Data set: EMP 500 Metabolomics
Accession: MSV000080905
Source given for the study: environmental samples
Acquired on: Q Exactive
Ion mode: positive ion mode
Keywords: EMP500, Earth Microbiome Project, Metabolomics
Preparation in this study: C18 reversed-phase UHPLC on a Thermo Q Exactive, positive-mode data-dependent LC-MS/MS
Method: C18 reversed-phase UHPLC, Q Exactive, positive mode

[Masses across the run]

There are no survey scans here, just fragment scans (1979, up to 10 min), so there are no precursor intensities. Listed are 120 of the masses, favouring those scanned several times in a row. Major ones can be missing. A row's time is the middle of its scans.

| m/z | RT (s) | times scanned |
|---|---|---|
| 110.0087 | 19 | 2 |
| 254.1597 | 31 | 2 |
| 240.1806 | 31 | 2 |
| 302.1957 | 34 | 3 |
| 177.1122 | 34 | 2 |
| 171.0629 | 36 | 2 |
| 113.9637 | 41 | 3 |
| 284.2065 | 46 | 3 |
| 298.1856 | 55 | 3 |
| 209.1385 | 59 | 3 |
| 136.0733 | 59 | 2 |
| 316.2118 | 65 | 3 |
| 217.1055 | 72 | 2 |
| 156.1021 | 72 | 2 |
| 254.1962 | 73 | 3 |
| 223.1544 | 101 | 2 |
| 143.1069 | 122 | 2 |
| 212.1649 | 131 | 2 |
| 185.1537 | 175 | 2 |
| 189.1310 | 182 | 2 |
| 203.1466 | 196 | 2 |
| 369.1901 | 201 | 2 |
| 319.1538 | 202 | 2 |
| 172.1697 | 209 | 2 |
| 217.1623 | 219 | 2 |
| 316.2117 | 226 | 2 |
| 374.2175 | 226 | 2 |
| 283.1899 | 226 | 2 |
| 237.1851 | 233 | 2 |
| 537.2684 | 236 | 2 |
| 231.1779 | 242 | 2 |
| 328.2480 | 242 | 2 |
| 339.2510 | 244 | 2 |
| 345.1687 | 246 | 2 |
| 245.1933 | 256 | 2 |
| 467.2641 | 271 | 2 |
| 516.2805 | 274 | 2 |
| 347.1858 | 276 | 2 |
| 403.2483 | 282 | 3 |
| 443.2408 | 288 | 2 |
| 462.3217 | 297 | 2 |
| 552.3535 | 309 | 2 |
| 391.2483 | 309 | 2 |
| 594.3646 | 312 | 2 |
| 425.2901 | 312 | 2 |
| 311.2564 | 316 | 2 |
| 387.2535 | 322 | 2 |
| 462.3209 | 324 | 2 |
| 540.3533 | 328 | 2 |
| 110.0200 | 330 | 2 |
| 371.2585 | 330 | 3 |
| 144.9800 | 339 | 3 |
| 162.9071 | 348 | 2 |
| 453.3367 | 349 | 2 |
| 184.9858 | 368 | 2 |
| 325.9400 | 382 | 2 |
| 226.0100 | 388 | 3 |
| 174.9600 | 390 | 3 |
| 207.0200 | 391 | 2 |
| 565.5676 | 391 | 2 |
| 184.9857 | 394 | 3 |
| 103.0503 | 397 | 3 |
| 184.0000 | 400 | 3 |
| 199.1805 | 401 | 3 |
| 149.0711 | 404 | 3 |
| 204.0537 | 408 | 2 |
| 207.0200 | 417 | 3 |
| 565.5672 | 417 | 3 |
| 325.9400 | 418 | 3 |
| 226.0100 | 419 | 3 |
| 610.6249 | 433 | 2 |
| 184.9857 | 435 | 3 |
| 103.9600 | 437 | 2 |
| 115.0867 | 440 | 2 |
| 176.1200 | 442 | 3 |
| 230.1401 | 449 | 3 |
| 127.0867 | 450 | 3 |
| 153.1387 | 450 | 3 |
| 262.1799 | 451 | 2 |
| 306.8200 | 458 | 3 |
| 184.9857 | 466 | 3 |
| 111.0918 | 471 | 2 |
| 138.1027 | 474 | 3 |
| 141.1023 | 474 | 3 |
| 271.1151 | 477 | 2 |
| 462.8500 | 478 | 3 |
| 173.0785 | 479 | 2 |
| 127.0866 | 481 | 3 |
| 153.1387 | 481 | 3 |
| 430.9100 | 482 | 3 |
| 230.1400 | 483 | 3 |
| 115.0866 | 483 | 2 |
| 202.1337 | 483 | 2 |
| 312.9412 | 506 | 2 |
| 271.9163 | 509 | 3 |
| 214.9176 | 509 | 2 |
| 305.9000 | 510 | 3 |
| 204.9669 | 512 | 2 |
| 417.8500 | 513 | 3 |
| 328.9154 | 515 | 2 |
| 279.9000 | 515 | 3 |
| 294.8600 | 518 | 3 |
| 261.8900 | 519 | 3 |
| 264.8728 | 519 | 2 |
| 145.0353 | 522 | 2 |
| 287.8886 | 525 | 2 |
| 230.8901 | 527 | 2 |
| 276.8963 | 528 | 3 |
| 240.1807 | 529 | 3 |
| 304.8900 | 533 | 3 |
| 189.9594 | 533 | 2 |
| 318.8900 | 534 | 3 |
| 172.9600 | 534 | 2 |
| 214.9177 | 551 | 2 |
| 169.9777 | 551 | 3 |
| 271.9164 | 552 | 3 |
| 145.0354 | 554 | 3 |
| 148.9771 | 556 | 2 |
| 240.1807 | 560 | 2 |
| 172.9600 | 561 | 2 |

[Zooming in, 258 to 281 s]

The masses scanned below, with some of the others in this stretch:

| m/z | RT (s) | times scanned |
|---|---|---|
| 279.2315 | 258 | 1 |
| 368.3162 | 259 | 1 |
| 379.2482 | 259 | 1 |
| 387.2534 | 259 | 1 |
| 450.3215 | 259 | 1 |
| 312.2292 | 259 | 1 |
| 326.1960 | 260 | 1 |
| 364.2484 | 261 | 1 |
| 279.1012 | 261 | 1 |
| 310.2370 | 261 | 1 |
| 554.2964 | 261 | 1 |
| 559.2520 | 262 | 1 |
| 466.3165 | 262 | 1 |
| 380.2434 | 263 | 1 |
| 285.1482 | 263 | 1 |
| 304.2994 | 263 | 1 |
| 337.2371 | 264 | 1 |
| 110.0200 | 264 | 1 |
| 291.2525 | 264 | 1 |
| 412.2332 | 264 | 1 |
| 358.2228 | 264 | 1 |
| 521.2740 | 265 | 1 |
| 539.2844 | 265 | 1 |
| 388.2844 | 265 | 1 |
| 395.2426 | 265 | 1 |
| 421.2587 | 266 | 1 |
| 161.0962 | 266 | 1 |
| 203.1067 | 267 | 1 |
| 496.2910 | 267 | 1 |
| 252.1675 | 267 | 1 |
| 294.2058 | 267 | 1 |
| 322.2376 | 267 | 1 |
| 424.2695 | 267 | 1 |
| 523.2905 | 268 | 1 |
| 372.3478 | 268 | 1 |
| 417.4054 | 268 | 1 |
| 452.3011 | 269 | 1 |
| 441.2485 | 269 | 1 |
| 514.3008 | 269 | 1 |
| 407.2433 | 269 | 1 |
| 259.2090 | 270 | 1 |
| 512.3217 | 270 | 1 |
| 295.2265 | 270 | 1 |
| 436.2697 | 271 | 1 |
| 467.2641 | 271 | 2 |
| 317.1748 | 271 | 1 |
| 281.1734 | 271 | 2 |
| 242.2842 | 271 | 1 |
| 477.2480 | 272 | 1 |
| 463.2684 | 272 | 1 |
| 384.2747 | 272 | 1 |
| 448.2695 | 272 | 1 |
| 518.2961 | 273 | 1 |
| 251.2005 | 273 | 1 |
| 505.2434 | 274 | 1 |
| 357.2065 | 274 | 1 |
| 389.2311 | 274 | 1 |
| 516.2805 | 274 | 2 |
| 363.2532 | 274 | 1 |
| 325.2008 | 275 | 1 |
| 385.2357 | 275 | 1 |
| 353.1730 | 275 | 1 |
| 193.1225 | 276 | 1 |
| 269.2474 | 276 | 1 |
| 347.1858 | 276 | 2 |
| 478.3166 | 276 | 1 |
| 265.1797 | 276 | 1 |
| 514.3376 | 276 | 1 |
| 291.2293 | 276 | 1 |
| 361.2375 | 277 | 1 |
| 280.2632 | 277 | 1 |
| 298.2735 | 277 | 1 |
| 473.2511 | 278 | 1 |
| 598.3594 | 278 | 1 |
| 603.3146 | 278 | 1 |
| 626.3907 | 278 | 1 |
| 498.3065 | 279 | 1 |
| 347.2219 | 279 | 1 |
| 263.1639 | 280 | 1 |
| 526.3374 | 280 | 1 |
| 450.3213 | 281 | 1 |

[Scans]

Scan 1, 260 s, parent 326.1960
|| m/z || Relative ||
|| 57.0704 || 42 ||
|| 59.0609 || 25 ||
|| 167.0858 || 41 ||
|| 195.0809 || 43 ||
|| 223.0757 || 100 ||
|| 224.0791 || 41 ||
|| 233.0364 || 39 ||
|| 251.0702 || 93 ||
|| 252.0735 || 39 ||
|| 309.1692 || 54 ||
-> C17H28NO5+; most likely C17H24O5 as [M+NH4]+. No structure assigned. Much of the strong signal is not assigned to this ion.

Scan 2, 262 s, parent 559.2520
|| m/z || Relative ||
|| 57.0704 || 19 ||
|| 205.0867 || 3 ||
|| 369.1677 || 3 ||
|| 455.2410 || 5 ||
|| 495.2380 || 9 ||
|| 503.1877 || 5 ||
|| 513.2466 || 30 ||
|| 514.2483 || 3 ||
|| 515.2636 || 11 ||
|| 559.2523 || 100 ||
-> C28H40NaO10+; most likely C28H40O10 as [M+Na]+. No structure assigned. This ion alone may not settle the call.
Peaks:
  57.0704 C4H9+
  205.0867 C12H13O3+
  495.2380 C27H36NaO7+ (CH2O2 + H2O lost)
  503.1877 C24H32NaO10+ (C4H8 lost)
  513.2466 C27H38NaO8+ (CH2O2 lost)
  515.2636 C27H40NaO8+ (CO2 lost)
  559.2523 precursor

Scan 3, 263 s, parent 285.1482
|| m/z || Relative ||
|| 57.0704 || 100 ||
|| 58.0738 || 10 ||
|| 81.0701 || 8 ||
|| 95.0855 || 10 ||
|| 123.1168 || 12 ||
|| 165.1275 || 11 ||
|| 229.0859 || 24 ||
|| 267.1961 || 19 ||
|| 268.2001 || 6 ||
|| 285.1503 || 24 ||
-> Precursor loses C4H8 to 229.0859. Formula candidates: C18H21O3+, score 0.74. Assuming C18H21O3+: fragment formulas: 229.0859 C14H13O3+, 165.1275 C11H17O+, 123.1168 C9H15+, 95.0855 C7H11+, 81.0701 C6H9+, 57.0704 C4H9+. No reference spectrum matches.

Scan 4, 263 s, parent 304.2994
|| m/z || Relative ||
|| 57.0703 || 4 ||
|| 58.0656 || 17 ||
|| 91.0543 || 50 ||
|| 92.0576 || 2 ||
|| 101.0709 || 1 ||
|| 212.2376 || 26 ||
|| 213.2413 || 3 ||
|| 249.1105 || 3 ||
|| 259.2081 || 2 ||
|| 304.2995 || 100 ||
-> [M]+ of C21H38N; a weak lead is Benzododecinium, CCCCCCCCCCCC[N+](C)(C)Cc1ccccc1 or something close to it. Likely class: Benzene and substituted derivatives.
Peaks:
  57.0703 C4H9+
  58.0656 C3H8N+
  91.0543 C7H7+
  212.2376 C14H30N+ (C7H8 lost)
  304.2995 precursor

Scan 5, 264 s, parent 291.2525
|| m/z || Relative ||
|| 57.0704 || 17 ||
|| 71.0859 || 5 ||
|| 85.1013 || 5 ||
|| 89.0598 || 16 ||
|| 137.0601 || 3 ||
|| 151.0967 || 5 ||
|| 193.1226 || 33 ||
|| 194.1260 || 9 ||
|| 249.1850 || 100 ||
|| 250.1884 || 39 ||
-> Ion formula C16H35O4+; adduct and structure open. Much of the strong signal is not assigned to this ion.

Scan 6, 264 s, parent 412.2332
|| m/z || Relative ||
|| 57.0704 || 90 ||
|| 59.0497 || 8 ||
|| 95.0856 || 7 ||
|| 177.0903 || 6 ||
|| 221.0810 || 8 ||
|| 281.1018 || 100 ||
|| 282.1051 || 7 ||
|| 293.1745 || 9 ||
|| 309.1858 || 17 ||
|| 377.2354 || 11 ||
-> Tentative composition C21H34NO7+.
Peaks:
  57.0704 C4H9+
  59.0497 C3H7O+
  95.0856 C7H11+
  177.0903 C11H13O2+
  221.0810 C12H13O4+
  281.1018 C14H17O6+
  293.1745 C17H25O4+

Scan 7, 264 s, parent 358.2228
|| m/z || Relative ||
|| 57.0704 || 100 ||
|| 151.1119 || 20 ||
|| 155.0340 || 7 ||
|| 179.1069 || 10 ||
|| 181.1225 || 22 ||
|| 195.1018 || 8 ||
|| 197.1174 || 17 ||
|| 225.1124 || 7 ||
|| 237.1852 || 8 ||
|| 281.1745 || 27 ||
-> Formula candidates: C18H32NO6+, score 0.60. Assuming C18H32NO6+: fragment formulas: 281.1745 C16H25O4+, 237.1852 C15H25O2+, 225.1124 C12H17O4+, 197.1174 C11H17O3+, 195.1018 C11H15O3+, 181.1225 C11H17O2+, 179.1069 C11H15O2+, 155.0340 C7H7O4+, 151.1119 C10H15O+, 57.0704 C4H9+. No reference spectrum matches.

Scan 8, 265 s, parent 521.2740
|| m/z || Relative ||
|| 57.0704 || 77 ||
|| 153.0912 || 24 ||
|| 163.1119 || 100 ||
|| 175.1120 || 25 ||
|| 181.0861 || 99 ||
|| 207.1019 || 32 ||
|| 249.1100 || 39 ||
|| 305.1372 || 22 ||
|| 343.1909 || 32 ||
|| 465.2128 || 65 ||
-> Tentative composition C28H41O9+.
Peaks:
  57.0704 C4H9+
  153.0912 C9H13O2+
  163.1119 C11H15O+
  175.1120 C12H15O+
  181.0861 C10H13O3+
  207.1019 C12H15O3+
  305.1372 C17H21O5+
  343.1909 C21H27O4+
  465.2128 C24H33O9+ (C4H8 lost)

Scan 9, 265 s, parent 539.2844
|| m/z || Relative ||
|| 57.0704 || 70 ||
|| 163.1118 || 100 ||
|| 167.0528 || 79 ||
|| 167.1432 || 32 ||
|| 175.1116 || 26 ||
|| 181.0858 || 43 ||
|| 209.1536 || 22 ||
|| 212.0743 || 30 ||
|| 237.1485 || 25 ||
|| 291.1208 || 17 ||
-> Fragments with one fitting formula: 57.0704 C4H9+. No confident formula. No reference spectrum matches.

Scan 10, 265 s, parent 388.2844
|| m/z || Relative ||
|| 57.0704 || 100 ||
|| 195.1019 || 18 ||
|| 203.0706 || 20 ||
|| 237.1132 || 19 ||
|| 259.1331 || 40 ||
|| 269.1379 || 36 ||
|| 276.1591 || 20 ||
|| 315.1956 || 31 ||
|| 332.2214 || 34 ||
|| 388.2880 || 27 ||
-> Tentative composition C24H38NO3+.
Peaks:
  57.0704 C4H9+
  195.1019 C11H15O3+
  203.0706 C12H11O3+
  259.1331 C16H19O3+
  276.1591 C16H22NO3+
  315.1956 C20H27O3+ (C4H11N lost)
  332.2214 C20H30NO3+ (C4H8 lost)
  388.2880 precursor

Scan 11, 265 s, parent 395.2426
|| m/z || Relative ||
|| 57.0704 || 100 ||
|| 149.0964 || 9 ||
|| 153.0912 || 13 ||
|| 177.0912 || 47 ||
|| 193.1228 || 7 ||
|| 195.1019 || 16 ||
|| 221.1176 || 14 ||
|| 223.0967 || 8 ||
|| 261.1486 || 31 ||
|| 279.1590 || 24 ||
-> Formula candidates: C22H35O6+, score 0.90. Assuming C22H35O6+: fragments: 279.1590 C16H23O4+, 261.1486 C16H21O3+, 223.0967 C12H15O4+, 221.1176 C13H17O3+, 195.1019 C11H15O3+, 193.1228 C12H17O2+, 177.0912 C11H13O2+, 153.0912 C9H13O2+, 149.0964 C10H13O+, 57.0704 C4H9+. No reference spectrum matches.

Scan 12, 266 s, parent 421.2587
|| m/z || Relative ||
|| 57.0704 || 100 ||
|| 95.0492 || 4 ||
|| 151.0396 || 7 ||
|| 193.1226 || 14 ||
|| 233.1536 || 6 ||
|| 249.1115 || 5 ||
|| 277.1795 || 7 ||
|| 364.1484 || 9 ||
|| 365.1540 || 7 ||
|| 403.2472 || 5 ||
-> Tentative composition C24H37O6+.
Peaks:
  57.0704 C4H9+
  151.0396 C8H7O3+
  193.1226 C12H17O2+
  233.1536 C15H21O2+
  249.1115 C14H17O4+
  277.1795 C17H25O3+
  403.2472 C24H35O5+ (H2O lost)

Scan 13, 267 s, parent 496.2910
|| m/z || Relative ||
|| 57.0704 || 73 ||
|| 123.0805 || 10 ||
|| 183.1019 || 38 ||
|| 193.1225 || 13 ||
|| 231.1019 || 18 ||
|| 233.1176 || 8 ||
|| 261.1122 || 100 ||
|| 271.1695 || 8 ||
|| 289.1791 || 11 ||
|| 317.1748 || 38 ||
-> Tentative composition C26H42NO8+. A better scan would help confirm this.
Peaks:
  57.0704 C4H9+
  123.0805 C8H11O+
  183.1019 C10H15O3+
  193.1225 C12H17O2+
  231.1019 C14H15O3+
  233.1176 C14H17O3+
  261.1122 C15H17O4+
  271.1695 C18H23O2+
  289.1791 C18H25O3+
  317.1748 C19H25O4+

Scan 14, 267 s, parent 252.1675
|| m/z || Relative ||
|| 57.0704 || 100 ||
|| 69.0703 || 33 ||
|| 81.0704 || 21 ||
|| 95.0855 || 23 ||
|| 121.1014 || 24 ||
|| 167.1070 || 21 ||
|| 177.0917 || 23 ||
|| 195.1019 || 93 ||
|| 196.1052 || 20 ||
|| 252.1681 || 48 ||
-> C15H23O3+; most likely C15H22O3 as [M+H]+. No structure assigned. What was isolated is the M+1 isotope of that ion.

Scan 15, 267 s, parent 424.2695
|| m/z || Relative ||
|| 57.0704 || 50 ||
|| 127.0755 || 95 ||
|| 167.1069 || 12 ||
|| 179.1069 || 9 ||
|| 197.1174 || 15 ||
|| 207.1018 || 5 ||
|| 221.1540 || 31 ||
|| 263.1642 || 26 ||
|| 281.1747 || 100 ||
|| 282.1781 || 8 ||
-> C23H38NO6+; most likely C23H34O6 as [M+NH4]+. No structure assigned.
Peaks:
  57.0704 C4H9+
  127.0755 C7H11O2+
  167.1069 C10H15O2+
  179.1069 C11H15O2+
  197.1174 C11H17O3+
  207.1018 C12H15O3+
  221.1540 C14H21O2+
  263.1642 C16H23O3+
  281.1747 C16H25O4+

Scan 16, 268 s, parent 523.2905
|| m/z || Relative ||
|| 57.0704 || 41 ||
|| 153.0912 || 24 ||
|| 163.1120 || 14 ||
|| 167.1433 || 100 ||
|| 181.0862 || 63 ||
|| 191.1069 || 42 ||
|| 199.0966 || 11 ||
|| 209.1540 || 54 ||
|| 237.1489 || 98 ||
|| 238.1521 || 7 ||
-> Fragments with one fitting formula: 57.0704 C4H9+. Formula candidates: C28H43O9+, score 0.39. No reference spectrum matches.

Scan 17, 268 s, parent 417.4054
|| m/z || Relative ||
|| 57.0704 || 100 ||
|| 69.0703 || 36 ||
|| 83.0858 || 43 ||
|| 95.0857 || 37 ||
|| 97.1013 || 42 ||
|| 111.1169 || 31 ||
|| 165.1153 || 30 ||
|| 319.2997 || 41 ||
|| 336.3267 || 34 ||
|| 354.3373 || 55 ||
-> Fragments with one fitting formula: 111.1169 C8H15+, 97.1013 C7H13+, 95.0857 C7H11+, 83.0858 C6H11+, 69.0703 C5H9+, 57.0704 C4H9+. No confident formula. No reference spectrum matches.

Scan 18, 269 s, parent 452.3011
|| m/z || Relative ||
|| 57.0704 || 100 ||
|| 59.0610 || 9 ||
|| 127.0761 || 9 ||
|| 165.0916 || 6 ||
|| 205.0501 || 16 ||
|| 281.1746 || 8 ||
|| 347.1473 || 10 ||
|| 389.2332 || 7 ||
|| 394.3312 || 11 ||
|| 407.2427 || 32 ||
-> Tentative composition C25H42NO6+.
Peaks:
  57.0704 C4H9+
  127.0761 C7H11O2+
  165.0916 C10H13O2+
  205.0501 C11H9O4+
  281.1746 C16H25O4+
  389.2332 C23H33O5+
  407.2427 C23H35O6+ (C2H7N lost)

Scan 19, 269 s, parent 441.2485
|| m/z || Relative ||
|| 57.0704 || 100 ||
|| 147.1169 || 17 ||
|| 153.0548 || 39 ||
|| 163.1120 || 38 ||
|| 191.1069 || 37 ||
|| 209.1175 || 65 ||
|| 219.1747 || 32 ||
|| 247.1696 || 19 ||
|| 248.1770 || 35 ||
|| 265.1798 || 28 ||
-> Tentative composition C23H37O8+.
Peaks:
  57.0704 C4H9+
  147.1169 C11H15+
  153.0548 C8H9O3+
  163.1120 C11H15O+
  191.1069 C12H15O2+
  209.1175 C12H17O3+
  219.1747 C15H23O+
  247.1696 C16H23O2+
  248.1770 C16H24O2+•
  265.1798 C16H25O3+

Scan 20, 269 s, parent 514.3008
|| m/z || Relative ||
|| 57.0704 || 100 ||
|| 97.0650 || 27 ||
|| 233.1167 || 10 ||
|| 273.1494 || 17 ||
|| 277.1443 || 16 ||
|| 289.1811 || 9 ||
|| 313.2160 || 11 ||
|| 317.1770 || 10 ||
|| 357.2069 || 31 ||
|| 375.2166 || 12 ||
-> Fragments with one fitting formula: 57.0704 C4H9+. No confident formula. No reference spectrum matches.

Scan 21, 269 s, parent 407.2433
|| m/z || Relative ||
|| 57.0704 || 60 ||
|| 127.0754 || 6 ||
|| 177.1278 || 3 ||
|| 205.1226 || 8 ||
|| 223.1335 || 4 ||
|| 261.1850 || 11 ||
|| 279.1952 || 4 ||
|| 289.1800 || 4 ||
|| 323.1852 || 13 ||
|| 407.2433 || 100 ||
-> C23H35O6+; most likely C23H34O6 as [M+H]+. No structure assigned.
Peaks:
  57.0704 C4H9+
  127.0754 C7H11O2+
  177.1278 C12H17O+
  205.1226 C13H17O2+
  223.1335 C13H19O3+
  261.1850 C17H25O2+
  279.1952 C17H27O3+
  289.1800 C18H25O3+
  323.1852 C18H27O5+ (C5H8O lost)
  407.2433 precursor

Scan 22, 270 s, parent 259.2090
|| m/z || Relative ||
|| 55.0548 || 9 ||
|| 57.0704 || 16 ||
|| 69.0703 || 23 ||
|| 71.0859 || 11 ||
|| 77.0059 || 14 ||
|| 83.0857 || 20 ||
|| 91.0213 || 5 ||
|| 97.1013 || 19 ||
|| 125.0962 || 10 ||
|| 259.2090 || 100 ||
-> Tentative composition C15H31OS+.
Peaks:
  55.0548 C4H7+
  57.0704 C4H9+
  69.0703 C5H9+
  71.0859 C5H11+
  77.0059 C2H5OS+
  83.0857 C6H11+
  91.0213 C3H7OS+
  97.1013 C7H13+
  125.0962 C8H13O+
  259.2090 precursor
Possible structures for C15H30OS [M+H]+ (probability):
  1-sulfinylpentadecane, CCCCCCCCCCCCCCC=S=O: 0.10
  something else: 0.90

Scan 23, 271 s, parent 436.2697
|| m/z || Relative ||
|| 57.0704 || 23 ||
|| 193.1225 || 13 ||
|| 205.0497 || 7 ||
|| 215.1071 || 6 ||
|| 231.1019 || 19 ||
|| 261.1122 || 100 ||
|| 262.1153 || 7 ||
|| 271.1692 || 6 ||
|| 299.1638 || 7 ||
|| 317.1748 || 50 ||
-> Tentative composition C24H38NO6+.
Peaks:
  57.0704 C4H9+
  193.1225 C12H17O2+
  205.0497 C11H9O4+
  215.1071 C14H15O2+
  231.1019 C14H15O3+
  261.1122 C15H17O4+
  271.1692 C18H23O2+
  317.1748 C19H25O4+

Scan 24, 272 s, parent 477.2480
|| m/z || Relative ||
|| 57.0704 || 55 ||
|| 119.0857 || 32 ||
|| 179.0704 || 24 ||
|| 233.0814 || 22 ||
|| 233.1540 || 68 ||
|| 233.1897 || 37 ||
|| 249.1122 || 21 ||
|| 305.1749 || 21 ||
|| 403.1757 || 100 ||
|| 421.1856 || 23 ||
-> C26H37O8+; most likely C26H36O8 as [M+H]+. No structure assigned.
Peaks:
  57.0704 C4H9+
  119.0857 C9H11+
  179.0704 C10H11O3+
  233.0814 C13H13O4+
  233.1540 C15H21O2+
  233.1897 C16H25O+
  249.1122 C14H17O4+
  305.1749 C18H25O4+
  403.1757 C22H27O7+ (C4H10O lost)
  421.1856 C22H29O8+ (C4H8 lost)

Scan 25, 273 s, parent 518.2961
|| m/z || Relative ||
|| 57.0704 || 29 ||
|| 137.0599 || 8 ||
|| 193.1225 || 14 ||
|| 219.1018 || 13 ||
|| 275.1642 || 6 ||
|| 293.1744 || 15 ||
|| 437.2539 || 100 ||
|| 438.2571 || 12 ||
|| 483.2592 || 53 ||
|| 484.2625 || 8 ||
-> Tentative composition C25H44NO10+. This ion alone may not settle the call.
Peaks:
  57.0704 C4H9+
  137.0599 C8H9O2+
  193.1225 C12H17O2+
  219.1018 C13H15O3+
  275.1642 C17H23O3+
  293.1744 C17H25O4+
  437.2539 C24H37O7+
  483.2592 C25H39O9+ (H2O + NH3 lost)

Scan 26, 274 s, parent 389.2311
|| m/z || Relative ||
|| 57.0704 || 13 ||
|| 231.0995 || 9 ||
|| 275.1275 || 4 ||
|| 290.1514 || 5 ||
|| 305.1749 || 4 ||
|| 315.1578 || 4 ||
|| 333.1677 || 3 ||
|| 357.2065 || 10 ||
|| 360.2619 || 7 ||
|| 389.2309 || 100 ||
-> C23H33O5+; most likely C23H32O5 as [M+H]+. No structure assigned. A better scan would help confirm this.
Peaks:
  57.0704 C4H9+
  275.1275 C16H19O4+
  290.1514 C17H22O4+•
  305.1749 C18H25O4+ (C5H8O lost)
  315.1578 C19H23O4+ (C4H10O lost)
  333.1677 C19H25O5+ (C4H8 lost)
  357.2065 C22H29O4+ (CH4O lost)
  389.2309 precursor

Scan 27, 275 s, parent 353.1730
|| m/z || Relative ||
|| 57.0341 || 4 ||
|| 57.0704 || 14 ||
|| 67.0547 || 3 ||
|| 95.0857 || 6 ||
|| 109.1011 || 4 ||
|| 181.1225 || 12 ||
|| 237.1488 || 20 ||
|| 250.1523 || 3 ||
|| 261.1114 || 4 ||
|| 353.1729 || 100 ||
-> Tentative composition C20H26NaO4+.
Peaks:
  57.0341 C3H5O+
  57.0704 C4H9+
  67.0547 C5H7+
  95.0857 C7H11+
  109.1011 C8H13+
  181.1225 C11H17O2+
  237.1488 C14H21O3+
  353.1729 precursor

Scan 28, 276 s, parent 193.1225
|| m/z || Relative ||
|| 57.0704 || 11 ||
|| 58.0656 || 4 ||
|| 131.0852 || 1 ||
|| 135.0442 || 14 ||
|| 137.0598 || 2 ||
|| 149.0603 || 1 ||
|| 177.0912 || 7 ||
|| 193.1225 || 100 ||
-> C12H17O2+; most likely C12H16O2 as [M+H]+. No structure assigned.
Peaks:
  57.0704 C4H9+
  131.0852 C10H11+ (C2H6O2 lost)
  135.0442 C8H7O2+ (C4H10 lost)
  137.0598 C8H9O2+ (C4H8 lost)
  149.0603 C9H9O2+ (C3H8 lost)
  177.0912 C11H13O2+ (CH4 lost)
  193.1225 precursor

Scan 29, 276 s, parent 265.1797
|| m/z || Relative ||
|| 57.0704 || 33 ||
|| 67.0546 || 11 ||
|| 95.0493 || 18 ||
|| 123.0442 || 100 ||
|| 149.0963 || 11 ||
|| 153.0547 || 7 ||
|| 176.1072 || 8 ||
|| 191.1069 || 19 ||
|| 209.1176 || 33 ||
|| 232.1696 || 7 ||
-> Ion formula C16H25O3+; adduct and structure open.
Peaks:
  57.0704 C4H9+
  67.0546 C5H7+
  95.0493 C6H7O+
  123.0442 C7H7O2+
  149.0963 C10H13O+
  153.0547 C8H9O3+
  191.1069 C12H15O2+ (C4H10O lost)
  209.1176 C12H17O3+ (C4H8 lost)

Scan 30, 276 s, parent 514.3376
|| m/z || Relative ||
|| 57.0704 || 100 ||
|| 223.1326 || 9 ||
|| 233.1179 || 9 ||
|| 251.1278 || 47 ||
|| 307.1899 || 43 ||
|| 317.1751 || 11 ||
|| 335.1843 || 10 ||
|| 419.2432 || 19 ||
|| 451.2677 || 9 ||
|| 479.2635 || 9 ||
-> C27H48NO8+; most likely C27H44O8 as [M+NH4]+. No structure assigned.
Peaks:
  57.0704 C4H9+
  223.1326 C13H19O3+
  233.1179 C14H17O3+
  251.1278 C14H19O4+
  307.1899 C18H27O4+
  419.2432 C24H35O6+
  451.2677 C25H39O7+

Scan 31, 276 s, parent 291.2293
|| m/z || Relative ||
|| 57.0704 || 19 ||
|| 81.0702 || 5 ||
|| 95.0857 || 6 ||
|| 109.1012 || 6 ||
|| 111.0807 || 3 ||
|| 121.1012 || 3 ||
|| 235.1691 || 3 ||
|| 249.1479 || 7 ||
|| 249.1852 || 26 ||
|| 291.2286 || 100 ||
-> Tentative composition C17H32NaO2+. This ion alone may not settle the call.
Peaks:
  57.0704 C4H9+
  81.0702 C6H9+
  95.0857 C7H11+
  109.1012 C8H13+
  111.0807 C7H11O+
  121.1012 C9H13+
  291.2286 precursor

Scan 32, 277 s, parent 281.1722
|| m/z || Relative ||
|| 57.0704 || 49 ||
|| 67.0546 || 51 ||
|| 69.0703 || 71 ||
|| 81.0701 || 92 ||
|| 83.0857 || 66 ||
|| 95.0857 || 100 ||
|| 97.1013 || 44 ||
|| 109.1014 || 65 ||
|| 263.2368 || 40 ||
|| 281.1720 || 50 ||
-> Tentative composition C14H26NaO4+.
Peaks:
  57.0704 C4H9+
  67.0546 C5H7+
  69.0703 C5H9+
  81.0701 C6H9+
  83.0857 C6H11+
  95.0857 C7H11+
  97.1013 C7H13+
  109.1014 C8H13+
  281.1720 precursor

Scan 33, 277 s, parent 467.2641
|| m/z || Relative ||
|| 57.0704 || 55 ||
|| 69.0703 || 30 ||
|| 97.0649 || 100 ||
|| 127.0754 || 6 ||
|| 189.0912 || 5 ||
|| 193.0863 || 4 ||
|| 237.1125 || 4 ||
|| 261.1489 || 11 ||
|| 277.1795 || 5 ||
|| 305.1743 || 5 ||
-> Tentative composition C25H39O8+.
Peaks:
  57.0704 C4H9+
  69.0703 C5H9+
  97.0649 C6H9O+
  127.0754 C7H11O2+
  189.0912 C12H13O2+
  193.0863 C11H13O3+
  237.1125 C13H17O4+
  261.1489 C16H21O3+
  277.1795 C17H25O3+
  305.1743 C18H25O4+

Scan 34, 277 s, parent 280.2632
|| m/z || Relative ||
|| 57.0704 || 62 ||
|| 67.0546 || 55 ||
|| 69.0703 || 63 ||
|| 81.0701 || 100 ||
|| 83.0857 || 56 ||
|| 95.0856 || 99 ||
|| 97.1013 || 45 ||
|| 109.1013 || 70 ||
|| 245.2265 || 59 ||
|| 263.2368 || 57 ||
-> Tentatively the lipid FA 18:2 amide (C18H33NO, [M+H]+).
Peaks:
  57.0704 C4H9+
  67.0546 C5H7+
  69.0703 C5H9+
  81.0701 C6H9+
  83.0857 C6H11+
  95.0856 C7H11+
  97.1013 C7H13+
  109.1013 C8H13+
  245.2265 C18H29+ (H2O + NH3 lost)
  263.2368 C18H31O+ (NH3 lost)

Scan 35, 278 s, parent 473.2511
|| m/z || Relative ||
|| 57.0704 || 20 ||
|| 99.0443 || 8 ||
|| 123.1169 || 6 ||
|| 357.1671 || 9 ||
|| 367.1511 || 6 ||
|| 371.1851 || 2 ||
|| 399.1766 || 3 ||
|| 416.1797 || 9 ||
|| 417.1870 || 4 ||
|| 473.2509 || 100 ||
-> Tentative composition C25H38NaO7+.
Peaks:
  57.0704 C4H9+
  99.0443 C5H7O2+
  123.1169 C9H15+
  357.1671 C19H26NaO5+
  399.1766 C21H28NaO6+ (C4H10O lost)
  416.1797 C21H29NaO7+•
  417.1870 C21H30NaO7+ (C4H8 lost)
  473.2509 precursor

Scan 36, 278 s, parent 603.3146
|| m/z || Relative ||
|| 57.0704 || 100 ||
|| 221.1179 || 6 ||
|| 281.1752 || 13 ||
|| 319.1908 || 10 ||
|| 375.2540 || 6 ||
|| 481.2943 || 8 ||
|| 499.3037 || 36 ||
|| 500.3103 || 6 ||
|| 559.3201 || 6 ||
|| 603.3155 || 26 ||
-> C31H48NaO10+; most likely C31H48O10 as [M+Na]+. No structure assigned.
Peaks:
  57.0704 C4H9+
  221.1179 C13H17O3+
  281.1752 C16H25O4+
  319.1908 C19H27O4+
  375.2540 C23H35O4+
  603.3155 precursor

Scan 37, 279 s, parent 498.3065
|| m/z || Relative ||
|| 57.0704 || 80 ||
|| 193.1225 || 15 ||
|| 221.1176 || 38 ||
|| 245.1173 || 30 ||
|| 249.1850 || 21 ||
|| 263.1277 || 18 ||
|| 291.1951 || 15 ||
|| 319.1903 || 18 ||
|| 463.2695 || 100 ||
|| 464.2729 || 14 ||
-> C26H44NO8+; most likely C26H40O8 as [M+NH4]+. No structure assigned.
Peaks:
  57.0704 C4H9+
  193.1225 C12H17O2+
  221.1176 C13H17O3+
  245.1173 C15H17O3+
  249.1850 C16H25O2+
  263.1277 C15H19O4+
  291.1951 C18H27O3+
  319.1903 C19H27O4+
  463.2695 C26H39O7+ (H2O + NH3 lost)

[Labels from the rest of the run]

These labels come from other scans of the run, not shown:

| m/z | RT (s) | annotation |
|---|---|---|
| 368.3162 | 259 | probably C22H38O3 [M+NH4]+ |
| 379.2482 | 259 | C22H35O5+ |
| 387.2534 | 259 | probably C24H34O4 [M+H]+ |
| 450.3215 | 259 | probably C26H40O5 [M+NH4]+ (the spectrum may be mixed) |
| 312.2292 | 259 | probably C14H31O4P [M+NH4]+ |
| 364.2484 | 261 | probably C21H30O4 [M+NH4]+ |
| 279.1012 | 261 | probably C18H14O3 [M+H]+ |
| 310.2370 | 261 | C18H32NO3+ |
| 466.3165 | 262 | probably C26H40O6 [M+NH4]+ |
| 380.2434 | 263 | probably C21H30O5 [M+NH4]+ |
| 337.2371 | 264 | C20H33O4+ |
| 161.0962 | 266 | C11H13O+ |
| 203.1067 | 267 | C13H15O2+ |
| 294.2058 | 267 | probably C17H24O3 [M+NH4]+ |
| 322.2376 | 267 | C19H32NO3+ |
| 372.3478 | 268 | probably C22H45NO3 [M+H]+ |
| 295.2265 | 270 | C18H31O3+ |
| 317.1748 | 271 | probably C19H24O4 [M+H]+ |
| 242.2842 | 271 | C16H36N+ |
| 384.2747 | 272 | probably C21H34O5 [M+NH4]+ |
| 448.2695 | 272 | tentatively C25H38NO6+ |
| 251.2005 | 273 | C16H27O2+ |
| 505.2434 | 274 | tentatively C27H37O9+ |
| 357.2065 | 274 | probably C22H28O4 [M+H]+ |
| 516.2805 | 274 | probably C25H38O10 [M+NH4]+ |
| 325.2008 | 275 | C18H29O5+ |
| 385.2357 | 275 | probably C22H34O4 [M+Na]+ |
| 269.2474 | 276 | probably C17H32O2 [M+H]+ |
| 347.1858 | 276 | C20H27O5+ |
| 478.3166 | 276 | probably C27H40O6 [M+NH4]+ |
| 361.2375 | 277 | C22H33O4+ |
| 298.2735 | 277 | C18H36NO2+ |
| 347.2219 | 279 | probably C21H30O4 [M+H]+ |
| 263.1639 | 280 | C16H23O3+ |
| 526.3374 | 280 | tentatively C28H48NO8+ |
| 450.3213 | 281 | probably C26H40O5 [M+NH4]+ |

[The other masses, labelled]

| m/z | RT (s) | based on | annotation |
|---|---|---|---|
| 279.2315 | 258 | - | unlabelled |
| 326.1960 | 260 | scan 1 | probably C17H24O5 [M+NH4]+ (the spectrum may be mixed) |
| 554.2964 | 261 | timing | probably [M+NH4]+ of the molecule that gives 559.2520 (C28H40O10) |
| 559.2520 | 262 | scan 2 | probably C28H40O10 [M+Na]+ |
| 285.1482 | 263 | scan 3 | unlabelled |
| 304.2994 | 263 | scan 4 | tentatively Benzododecinium or an isomer, C21H38N [M]+, usually a lab contaminant |
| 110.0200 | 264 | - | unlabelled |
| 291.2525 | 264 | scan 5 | probably C16H35O4+ (the spectrum may be mixed) |
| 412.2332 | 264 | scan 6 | tentatively C21H34NO7+ |
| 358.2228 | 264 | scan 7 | unlabelled |
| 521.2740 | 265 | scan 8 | tentatively C28H41O9+ |
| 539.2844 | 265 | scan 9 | unlabelled |
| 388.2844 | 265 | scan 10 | tentatively C24H38NO3+ |
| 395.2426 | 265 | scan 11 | unlabelled |
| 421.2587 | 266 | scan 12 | tentatively C24H37O6+ |
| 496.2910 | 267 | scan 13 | tentatively C26H42NO8+ |
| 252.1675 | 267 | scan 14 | perhaps an isotope peak of C15H23O3+ |
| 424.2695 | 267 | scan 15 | probably C23H34O6 [M+NH4]+ |
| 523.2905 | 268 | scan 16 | unlabelled |
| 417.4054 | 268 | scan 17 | unlabelled |
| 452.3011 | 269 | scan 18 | tentatively C25H42NO6+ |
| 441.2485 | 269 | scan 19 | tentatively C23H37O8+ |
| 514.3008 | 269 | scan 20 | unlabelled |
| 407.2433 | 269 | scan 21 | probably C23H34O6 [M+H]+ |
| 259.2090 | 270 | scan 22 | tentatively C15H31OS+ |
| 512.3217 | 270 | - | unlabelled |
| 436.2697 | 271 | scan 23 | tentatively C24H38NO6+ |
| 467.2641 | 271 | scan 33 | tentatively C25H39O8+ |
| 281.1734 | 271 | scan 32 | tentatively C14H26NaO4+ |
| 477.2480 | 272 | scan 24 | probably C26H36O8 [M+H]+ |
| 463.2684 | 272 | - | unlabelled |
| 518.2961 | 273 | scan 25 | tentatively C25H44NO10+ |
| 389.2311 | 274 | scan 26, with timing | probably C23H32O5 [M+H]+, though it may just be [M+Na]+ of the molecule that gives 384.2747 (C21H34O5) |
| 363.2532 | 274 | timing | probably [M+H]+ of the molecule that gives 385.2357 (C22H34O4) |
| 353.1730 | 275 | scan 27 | tentatively C20H26NaO4+ |
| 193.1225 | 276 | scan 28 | probably C12H16O2 [M+H]+ |
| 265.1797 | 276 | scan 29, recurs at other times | C16H25O3+ (perhaps background, or a peak's tail) |
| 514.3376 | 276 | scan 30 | probably C27H44O8 [M+NH4]+ |
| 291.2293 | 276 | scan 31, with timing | probably [M+Na]+ of the molecule that gives 269.2474 (C17H32O2) |
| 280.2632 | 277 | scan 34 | tentatively FA 18:2 amide, C18H33NO [M+H]+ |
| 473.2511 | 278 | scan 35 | tentatively C25H38NaO7+ |
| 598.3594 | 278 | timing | probably [M+NH4]+ of the molecule that gives 603.3146 (C31H48O10) |
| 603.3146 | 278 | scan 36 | probably C31H48O10 [M+Na]+ |
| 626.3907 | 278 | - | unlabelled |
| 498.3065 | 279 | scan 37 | probably C26H40O8 [M+NH4]+ |

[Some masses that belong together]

- At 262 s, 2 masses probably come from one molecule, C28H40O10: 559.2520 [M+Na]+ and 554.2964 [M+NH4]+.
- At 275 s, 2 masses probably come from one molecule, C22H34O4: 385.2357 [M+Na]+ and 363.2532 [M+H]+.
- At 276 s, 2 masses probably come from one molecule, C17H32O2: 269.2474 [M+H]+ and 291.2293 [M+Na]+.
- At 278 s, 2 masses probably come from one molecule, C31H48O10: 603.3146 [M+Na]+ and 598.3594 [M+NH4]+.